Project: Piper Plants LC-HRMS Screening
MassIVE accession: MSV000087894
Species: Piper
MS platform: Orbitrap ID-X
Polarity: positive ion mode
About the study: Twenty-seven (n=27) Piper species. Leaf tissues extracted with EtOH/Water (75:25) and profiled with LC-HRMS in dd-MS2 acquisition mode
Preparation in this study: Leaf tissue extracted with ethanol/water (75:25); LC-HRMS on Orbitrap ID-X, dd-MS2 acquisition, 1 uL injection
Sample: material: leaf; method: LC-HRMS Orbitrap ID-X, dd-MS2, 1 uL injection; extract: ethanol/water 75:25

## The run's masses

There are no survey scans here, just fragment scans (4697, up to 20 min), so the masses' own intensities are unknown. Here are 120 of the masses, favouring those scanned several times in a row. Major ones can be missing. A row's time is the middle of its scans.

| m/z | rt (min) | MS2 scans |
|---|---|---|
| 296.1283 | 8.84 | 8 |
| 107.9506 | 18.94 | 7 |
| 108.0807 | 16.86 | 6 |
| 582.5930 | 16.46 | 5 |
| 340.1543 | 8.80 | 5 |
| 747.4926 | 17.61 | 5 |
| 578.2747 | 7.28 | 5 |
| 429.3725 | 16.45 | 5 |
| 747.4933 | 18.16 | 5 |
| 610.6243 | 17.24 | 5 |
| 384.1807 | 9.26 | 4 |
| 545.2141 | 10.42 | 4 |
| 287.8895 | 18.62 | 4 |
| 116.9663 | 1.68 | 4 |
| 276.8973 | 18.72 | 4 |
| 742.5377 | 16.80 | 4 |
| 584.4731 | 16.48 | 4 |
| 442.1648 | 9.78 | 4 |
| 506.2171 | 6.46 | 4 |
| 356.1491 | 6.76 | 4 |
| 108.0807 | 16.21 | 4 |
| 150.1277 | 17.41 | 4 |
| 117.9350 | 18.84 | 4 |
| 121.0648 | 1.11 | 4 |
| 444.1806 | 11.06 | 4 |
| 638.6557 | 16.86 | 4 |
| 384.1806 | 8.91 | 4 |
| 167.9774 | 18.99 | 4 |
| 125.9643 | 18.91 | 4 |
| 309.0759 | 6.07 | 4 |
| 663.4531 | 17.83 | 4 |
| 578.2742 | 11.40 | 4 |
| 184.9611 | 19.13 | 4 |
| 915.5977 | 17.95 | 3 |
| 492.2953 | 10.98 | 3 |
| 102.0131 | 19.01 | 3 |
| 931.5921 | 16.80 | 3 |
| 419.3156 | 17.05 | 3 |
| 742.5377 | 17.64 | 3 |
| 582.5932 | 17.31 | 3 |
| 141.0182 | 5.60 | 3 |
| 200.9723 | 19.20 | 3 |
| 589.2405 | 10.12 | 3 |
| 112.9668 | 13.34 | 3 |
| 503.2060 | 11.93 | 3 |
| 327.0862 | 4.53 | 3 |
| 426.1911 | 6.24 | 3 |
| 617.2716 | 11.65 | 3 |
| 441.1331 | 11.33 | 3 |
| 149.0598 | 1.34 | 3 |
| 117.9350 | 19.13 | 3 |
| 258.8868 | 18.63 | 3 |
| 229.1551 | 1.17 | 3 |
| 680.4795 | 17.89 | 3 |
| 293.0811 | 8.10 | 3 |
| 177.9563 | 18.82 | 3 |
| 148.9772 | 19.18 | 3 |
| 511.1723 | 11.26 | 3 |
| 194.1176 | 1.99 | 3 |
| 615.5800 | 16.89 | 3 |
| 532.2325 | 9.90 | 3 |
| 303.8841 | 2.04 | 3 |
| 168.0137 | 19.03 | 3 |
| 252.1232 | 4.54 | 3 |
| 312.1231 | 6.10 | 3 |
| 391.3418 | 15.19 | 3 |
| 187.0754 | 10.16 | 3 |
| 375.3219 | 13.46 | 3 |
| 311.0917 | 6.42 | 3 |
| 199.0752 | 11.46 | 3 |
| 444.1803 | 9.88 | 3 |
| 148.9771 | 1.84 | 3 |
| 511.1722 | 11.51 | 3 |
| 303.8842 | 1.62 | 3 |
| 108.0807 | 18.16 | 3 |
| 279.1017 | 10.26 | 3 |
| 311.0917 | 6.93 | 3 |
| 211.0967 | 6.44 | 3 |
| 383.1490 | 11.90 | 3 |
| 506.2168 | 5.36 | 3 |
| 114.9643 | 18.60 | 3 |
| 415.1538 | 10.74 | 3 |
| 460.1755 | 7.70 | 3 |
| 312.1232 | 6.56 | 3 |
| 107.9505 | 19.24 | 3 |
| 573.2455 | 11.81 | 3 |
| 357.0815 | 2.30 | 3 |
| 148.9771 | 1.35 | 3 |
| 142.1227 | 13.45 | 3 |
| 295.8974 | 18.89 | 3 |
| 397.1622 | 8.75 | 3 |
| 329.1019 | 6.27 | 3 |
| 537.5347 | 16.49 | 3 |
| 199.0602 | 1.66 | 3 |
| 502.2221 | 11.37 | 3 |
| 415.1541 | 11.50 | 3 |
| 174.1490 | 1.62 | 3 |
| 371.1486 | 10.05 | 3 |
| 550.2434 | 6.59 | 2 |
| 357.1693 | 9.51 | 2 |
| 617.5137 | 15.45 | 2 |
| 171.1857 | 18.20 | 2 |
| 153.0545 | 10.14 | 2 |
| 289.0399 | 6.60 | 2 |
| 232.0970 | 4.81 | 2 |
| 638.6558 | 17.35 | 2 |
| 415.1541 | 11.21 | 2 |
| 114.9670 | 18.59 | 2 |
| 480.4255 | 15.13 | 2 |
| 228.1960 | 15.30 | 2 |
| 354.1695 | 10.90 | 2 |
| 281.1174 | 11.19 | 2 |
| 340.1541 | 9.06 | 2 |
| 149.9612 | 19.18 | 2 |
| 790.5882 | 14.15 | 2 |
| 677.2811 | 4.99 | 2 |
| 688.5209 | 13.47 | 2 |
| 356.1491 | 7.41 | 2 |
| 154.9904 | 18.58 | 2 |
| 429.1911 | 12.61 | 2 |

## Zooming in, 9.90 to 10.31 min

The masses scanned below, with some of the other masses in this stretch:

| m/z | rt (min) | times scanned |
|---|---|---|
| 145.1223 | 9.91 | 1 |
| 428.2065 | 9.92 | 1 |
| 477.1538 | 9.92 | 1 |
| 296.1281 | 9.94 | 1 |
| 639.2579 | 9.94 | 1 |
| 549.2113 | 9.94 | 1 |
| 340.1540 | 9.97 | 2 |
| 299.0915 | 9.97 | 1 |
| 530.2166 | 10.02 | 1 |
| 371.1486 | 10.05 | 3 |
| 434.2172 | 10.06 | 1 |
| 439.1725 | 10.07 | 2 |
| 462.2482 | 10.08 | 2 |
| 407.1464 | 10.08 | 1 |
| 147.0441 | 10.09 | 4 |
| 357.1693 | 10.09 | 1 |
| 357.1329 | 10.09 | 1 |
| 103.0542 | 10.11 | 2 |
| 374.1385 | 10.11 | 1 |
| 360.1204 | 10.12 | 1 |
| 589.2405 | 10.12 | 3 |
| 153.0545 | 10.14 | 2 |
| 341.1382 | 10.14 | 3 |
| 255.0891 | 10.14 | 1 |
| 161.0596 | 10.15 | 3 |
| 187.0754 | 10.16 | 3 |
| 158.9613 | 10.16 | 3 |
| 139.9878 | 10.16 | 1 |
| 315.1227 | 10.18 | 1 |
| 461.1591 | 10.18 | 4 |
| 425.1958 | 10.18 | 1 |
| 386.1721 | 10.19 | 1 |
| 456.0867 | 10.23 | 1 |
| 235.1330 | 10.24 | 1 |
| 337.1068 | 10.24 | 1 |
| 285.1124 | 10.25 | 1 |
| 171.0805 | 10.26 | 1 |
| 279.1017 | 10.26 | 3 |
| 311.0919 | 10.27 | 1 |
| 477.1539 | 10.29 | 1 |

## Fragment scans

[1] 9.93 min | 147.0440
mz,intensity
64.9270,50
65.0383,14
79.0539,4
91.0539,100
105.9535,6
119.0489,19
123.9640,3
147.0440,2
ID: Ion formula C9H7O2+; adduct and structure open. Confidence 1.00.
Annotated peaks: 65.0383: C5H5+ | 91.0539: C7H7+ | 119.0489: C8H7O+ | 147.0440: C9H7O2+ (precursor)

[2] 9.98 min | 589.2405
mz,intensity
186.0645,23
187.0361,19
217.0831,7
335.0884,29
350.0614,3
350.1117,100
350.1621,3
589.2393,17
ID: Likely formula C32H38O9 ([M+Na]+, ion C32H38NaO9+). Confidence 0.83.
Annotated peaks: 186.0645: C10H11NaO2+• | 187.0361: C9H8NaO3+ | 217.0831: C11H14NaO3+ | 335.0884: C18H16NaO5+ | 350.1117: C19H19NaO5+• | 589.2393: C32H38NaO9+ (precursor)

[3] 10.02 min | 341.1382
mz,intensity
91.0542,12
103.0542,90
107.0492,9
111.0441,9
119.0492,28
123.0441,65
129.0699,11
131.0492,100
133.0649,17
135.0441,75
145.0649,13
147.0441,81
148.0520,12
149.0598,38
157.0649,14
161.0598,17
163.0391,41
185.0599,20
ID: Ion formula C20H21O5+; adduct and structure open. Confidence 1.00.
Annotated peaks: 91.0542: C7H7+ | 103.0542: C8H7+ | 107.0492: C7H7O+ | 111.0441: C6H7O2+ | 119.0492: C8H7O+ | 123.0441: C7H7O2+ | 129.0699: C10H9+ | 131.0492: C9H7O+ | 133.0649: C9H9O+ | 135.0441: C8H7O2+ | 145.0649: C10H9O+ | 147.0441: C9H7O2+ | 148.0520: C9H8O2+• | 149.0598: C9H9O2+ | 157.0649: C11H9O+ | 161.0598: C10H9O2+ | 163.0391: C9H7O3+ | 185.0599: C12H9O2+

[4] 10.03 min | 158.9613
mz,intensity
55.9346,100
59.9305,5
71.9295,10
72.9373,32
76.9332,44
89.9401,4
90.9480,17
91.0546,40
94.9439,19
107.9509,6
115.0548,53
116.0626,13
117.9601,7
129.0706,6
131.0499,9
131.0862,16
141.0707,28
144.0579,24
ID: Likely salt cluster ion. This scan alone may not settle the call. Confidence 0.78.

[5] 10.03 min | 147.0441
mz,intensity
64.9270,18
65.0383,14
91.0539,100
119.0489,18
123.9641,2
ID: Ion formula C9H7O2+; adduct and structure open. Confidence 1.00.
Annotated peaks: 65.0383: C5H5+ | 91.0539: C7H7+ | 119.0489: C8H7O+

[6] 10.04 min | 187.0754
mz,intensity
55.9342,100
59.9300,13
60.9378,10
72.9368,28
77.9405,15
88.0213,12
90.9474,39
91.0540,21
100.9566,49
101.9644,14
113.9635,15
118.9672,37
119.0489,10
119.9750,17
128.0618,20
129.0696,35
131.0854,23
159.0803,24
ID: Likely inorganic or metal-containing ion. Confidence 0.80.

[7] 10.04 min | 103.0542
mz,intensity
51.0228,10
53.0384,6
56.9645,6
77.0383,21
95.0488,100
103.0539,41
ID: Ion formula C8H7+; adduct and structure open. Some main peaks are unassigned, so the spectrum may be mixed.

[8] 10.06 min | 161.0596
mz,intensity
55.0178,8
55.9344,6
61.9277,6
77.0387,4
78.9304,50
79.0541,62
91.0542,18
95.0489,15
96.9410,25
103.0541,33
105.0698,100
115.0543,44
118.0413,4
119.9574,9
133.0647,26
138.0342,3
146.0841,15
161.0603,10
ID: Ion formula C10H9O2+; adduct and structure open. May be an in-source fragment. Confidence 1.00.
Annotated peaks: 55.0178: C3H3O+ | 79.0541: C6H7+ | 91.0542: C7H7+ | 95.0489: C6H7O+ | 103.0541: C8H7+ | 105.0698: C8H9+ | 115.0543: C9H7+ | 133.0647: C9H9O+ | 161.0603: C10H9O2+ (precursor)

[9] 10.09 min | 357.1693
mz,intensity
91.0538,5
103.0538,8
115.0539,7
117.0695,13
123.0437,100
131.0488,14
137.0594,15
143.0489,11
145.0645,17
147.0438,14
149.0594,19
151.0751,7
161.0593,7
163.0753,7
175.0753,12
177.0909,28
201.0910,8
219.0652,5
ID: Ion formula C21H25O5+; adduct and structure open. Confidence 0.93.
Annotated peaks: 91.0538: C7H7+ | 103.0538: C8H7+ | 115.0539: C9H7+ | 117.0695: C9H9+ | 123.0437: C7H7O2+ | 131.0488: C9H7O+ | 137.0594: C8H9O2+ | 143.0489: C10H7O+ | 145.0645: C10H9O+ | 147.0438: C9H7O2+ | 149.0594: C9H9O2+ | 151.0751: C9H11O2+ | 161.0593: C10H9O2+ | 163.0753: C10H11O2+ | 175.0753: C11H11O2+ | 177.0909: C11H13O2+ | 201.0910: C13H13O2+ | 219.0652: C12H11O4+

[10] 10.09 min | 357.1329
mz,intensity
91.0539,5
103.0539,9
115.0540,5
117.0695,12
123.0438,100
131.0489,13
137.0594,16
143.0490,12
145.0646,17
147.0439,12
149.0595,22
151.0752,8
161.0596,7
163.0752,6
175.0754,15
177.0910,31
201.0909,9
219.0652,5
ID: Likely formula C20H20O6 ([M+H]+, ion C20H21O6+). Confidence 0.77.
Annotated peaks: 91.0539: C7H7+ | 103.0539: C8H7+ | 115.0540: C9H7+ | 117.0695: C9H9+ | 123.0438: C7H7O2+ | 131.0489: C9H7O+ | 137.0594: C8H9O2+ | 143.0490: C10H7O+ | 145.0646: C10H9O+ | 147.0439: C9H7O2+ | 149.0595: C9H9O2+ | 151.0752: C9H11O2+ | 161.0596: C10H9O2+ | 163.0752: C10H11O2+ | 175.0754: C11H11O2+ | 177.0910: C11H13O2+ | 201.0909: C13H13O2+ | 219.0652: C12H11O4+

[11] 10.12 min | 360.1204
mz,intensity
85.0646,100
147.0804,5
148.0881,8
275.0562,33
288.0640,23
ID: By mass alone: 85.0646 C5H9O+.

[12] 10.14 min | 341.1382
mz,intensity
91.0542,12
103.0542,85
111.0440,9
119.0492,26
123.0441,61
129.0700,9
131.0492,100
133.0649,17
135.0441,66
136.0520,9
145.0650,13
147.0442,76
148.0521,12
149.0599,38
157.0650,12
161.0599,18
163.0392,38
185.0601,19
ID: Ion formula C20H21O5+; adduct and structure open. Confidence 1.00.
Annotated peaks: 91.0542: C7H7+ | 103.0542: C8H7+ | 111.0440: C6H7O2+ | 119.0492: C8H7O+ | 123.0441: C7H7O2+ | 129.0700: C10H9+ | 131.0492: C9H7O+ | 133.0649: C9H9O+ | 135.0441: C8H7O2+ | 145.0650: C10H9O+ | 147.0442: C9H7O2+ | 148.0521: C9H8O2+• | 149.0599: C9H9O2+ | 157.0650: C11H9O+ | 161.0599: C10H9O2+ | 163.0392: C9H7O3+ | 185.0601: C12H9O2+

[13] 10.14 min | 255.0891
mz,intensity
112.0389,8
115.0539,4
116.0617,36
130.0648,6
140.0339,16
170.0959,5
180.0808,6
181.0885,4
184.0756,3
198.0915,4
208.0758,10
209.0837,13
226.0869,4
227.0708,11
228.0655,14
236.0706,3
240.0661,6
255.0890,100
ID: Mass differences fit CH2O2 to 209.0837. Formula candidates: C12H16ClN2O2+ 0.66. Top candidate: [M+H]+ of C12H15ClN2O2. Assuming C12H16ClN2O2+: peaks explained: 209.0837 C11H14ClN2+, 170.0959 C12H12N+, 130.0648 C9H8N+, 115.0539 C9H7+, 112.0389 C5H6NO2+.

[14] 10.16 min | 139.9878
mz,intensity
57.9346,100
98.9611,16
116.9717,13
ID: Likely inorganic or metal-containing ion. Confidence 0.80.

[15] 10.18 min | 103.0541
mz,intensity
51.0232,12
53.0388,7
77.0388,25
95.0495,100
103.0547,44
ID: Ion formula C8H7+; adduct and structure open. Some main peaks are unassigned, so the spectrum may be mixed.

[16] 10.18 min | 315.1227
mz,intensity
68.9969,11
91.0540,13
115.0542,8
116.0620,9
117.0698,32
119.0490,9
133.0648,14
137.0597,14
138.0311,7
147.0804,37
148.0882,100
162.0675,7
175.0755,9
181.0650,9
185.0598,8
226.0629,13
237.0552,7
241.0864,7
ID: Likely formula C18H18O5 ([M+H]+, ion C18H19O5+). Confidence 0.85.
Annotated peaks: 68.9969: C3HO2+ | 91.0540: C7H7+ | 115.0542: C9H7+ | 117.0698: C9H9+ | 119.0490: C8H7O+ | 133.0648: C9H9O+ | 137.0597: C8H9O2+ | 147.0804: C10H11O+ | 148.0882: C10H12O+• | 175.0755: C11H11O2+ | 181.0650: C13H9O+ | 185.0598: C12H9O2+ | 226.0629: C14H10O3+• | 241.0864: C15H13O3+

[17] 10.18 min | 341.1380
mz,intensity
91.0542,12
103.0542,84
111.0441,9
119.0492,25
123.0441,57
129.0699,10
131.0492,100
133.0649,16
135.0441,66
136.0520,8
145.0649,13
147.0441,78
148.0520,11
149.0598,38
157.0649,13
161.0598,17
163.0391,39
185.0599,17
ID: Ion formula C20H21O5+; adduct and structure open. Confidence 1.00.
Annotated peaks: 91.0542: C7H7+ | 103.0542: C8H7+ | 111.0441: C6H7O2+ | 119.0492: C8H7O+ | 123.0441: C7H7O2+ | 129.0699: C10H9+ | 131.0492: C9H7O+ | 133.0649: C9H9O+ | 135.0441: C8H7O2+ | 145.0649: C10H9O+ | 147.0441: C9H7O2+ | 148.0520: C9H8O2+• | 149.0598: C9H9O2+ | 157.0649: C11H9O+ | 161.0598: C10H9O2+ | 163.0391: C9H7O3+ | 185.0599: C12H9O2+

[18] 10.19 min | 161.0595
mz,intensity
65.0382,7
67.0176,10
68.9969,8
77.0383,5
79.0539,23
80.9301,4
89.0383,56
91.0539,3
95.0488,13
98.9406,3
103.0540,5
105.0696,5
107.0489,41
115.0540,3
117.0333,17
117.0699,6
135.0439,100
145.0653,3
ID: Ion formula C10H9O2+; adduct and structure open. Confidence 0.99.
Annotated peaks: 65.0382: C5H5+ | 67.0176: C4H3O+ | 68.9969: C3HO2+ | 77.0383: C6H5+ | 79.0539: C6H7+ | 89.0383: C7H5+ | 95.0488: C6H7O+ | 103.0540: C8H7+ | 105.0696: C8H9+ | 107.0489: C7H7O+ | 117.0333: C8H5O+ | 117.0699: C9H9+ | 135.0439: C8H7O2+

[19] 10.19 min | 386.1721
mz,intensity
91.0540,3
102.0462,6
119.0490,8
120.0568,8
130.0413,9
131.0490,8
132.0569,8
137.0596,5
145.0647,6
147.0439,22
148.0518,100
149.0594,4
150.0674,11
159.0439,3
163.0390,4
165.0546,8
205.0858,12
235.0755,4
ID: By mass alone: 137.0596 C8H9O2+. Formula candidates: C20H24N3O5+ 0.09.

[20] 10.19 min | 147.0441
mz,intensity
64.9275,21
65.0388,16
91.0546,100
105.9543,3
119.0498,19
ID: Ion formula C9H7O2+; adduct and structure open. Confidence 1.00.
Annotated peaks: 65.0388: C5H5+ | 91.0546: C7H7+ | 119.0498: C8H7O+

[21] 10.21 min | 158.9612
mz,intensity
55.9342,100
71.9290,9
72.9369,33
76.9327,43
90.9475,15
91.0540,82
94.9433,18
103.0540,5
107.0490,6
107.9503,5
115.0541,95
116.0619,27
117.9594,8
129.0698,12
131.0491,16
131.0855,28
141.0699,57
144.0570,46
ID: Likely inorganic or metal-containing ion. This scan alone may not settle the call. Confidence 0.78.

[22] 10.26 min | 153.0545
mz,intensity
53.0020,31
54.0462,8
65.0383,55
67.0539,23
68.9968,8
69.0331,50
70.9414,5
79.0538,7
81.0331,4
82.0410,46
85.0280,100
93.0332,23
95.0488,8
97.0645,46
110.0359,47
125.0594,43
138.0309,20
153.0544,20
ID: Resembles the [M+H-H2O]+ spectrum of Syringic acid (COc1cc(C(=O)O)cc(OC)c1O, m/z 181.0495); the precursor differs by -CO. That gives C8H9O3+. Treat the relationship as a lead only.
Annotated peaks: 65.0383: C5H5+ | 67.0539: C5H7+ | 69.0331: C4H5O+ | 79.0538: C6H7+ | 85.0280: C4H5O2+ | 93.0332: C6H5O+ | 95.0488: C6H7O+ | 97.0645: C6H9O+ | 110.0359: C6H6O2+• | 125.0594: C7H9O2+ | 138.0309: C7H6O3+• | 153.0544: C8H9O3+ (precursor)

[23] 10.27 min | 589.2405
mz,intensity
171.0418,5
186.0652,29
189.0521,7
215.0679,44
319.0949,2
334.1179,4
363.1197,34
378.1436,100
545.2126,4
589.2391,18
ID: Likely formula C32H38O9 ([M+Na]+, ion C32H38NaO9+). This scan alone may not settle the call. Confidence 0.73.
Annotated peaks: 171.0418: C9H8NaO2+ | 186.0652: C10H11NaO2+• | 189.0521: C9H10NaO3+ | 215.0679: C11H12NaO3+ | 363.1197: C20H20NaO5+ | 378.1436: C21H23NaO5+• | 545.2126: C30H34NaO8+ | 589.2391: C32H38NaO9+ (precursor)

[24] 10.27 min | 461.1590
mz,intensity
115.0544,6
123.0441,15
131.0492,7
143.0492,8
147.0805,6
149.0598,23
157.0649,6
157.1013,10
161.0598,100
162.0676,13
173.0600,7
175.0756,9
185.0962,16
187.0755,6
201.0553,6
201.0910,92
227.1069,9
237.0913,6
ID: Best ion formula, uncertain: C27H25O7+. Confidence 0.81.
Annotated peaks: 115.0544: C9H7+ | 123.0441: C7H7O2+ | 131.0492: C9H7O+ | 143.0492: C10H7O+ | 147.0805: C10H11O+ | 149.0598: C9H9O2+ | 157.0649: C11H9O+ | 157.1013: C12H13+ | 161.0598: C10H9O2+ | 162.0676: C10H10O2+• | 173.0600: C11H9O2+ | 175.0756: C11H11O2+ | 185.0962: C13H13O+ | 187.0755: C12H11O2+ | 201.0910: C13H13O2+ | 227.1069: C15H15O2+ | 237.0913: C16H13O2+

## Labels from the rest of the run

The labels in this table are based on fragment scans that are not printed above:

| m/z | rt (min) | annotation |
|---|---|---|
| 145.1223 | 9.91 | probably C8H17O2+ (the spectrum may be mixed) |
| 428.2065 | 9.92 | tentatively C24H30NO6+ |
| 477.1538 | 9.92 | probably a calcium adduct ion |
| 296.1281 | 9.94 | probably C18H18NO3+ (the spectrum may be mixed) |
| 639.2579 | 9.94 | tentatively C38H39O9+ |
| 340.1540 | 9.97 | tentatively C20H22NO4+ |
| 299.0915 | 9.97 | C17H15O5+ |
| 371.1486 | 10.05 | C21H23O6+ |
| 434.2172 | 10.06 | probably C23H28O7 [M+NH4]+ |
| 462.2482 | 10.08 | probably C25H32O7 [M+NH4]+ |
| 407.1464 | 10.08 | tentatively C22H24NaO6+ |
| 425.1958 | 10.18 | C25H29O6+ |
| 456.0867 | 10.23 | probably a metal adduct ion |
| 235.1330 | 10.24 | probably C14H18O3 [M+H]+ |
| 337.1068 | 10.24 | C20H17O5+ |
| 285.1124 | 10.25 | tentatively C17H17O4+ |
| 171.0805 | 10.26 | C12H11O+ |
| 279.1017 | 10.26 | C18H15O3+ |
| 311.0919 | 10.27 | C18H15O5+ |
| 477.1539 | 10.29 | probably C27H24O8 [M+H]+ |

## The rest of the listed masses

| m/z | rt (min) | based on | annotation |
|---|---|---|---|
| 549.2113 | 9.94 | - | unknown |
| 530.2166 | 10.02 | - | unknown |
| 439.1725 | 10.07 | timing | probably [M+Na]+ of the molecule that gives 434.2172 (C23H28O7) |
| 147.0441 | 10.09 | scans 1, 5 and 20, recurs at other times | C9H7O2+ (perhaps background, or a peak's tail) |
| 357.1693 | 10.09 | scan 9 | C21H25O5+ |
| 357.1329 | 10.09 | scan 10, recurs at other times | probably C20H20O6 [M+H]+ (perhaps background, or a peak's tail) |
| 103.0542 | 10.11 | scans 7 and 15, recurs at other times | probably C8H7+ (the spectrum may be mixed) (perhaps background, or a peak's tail) |
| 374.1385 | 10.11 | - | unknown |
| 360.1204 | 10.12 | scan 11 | unknown |
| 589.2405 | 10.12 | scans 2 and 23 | probably C32H38O9 [M+Na]+ |
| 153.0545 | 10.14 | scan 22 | C8H9O3+ |
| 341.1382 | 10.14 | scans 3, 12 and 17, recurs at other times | C20H21O5+ (perhaps background, or a peak's tail) |
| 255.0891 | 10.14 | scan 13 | unknown |
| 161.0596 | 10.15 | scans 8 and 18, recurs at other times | C10H9O2+ (perhaps background, or a peak's tail) |
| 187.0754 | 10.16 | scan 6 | probably an inorganic or metal-containing ion |
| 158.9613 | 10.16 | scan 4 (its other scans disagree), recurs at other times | probably a salt cluster ion (perhaps background, or a peak's tail) |
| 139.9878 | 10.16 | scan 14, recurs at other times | probably an inorganic or metal-containing ion (perhaps background, or a peak's tail) |
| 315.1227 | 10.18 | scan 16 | probably C18H18O5 [M+H]+ |
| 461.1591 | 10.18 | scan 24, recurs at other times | tentatively C27H25O7+ (perhaps background, or a peak's tail) |
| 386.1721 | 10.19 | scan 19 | unknown |

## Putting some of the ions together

- At 10.06 min, 2 masses probably come from one molecule, C23H28O7: 434.2172 [M+NH4]+ and 439.1725 [M+Na]+.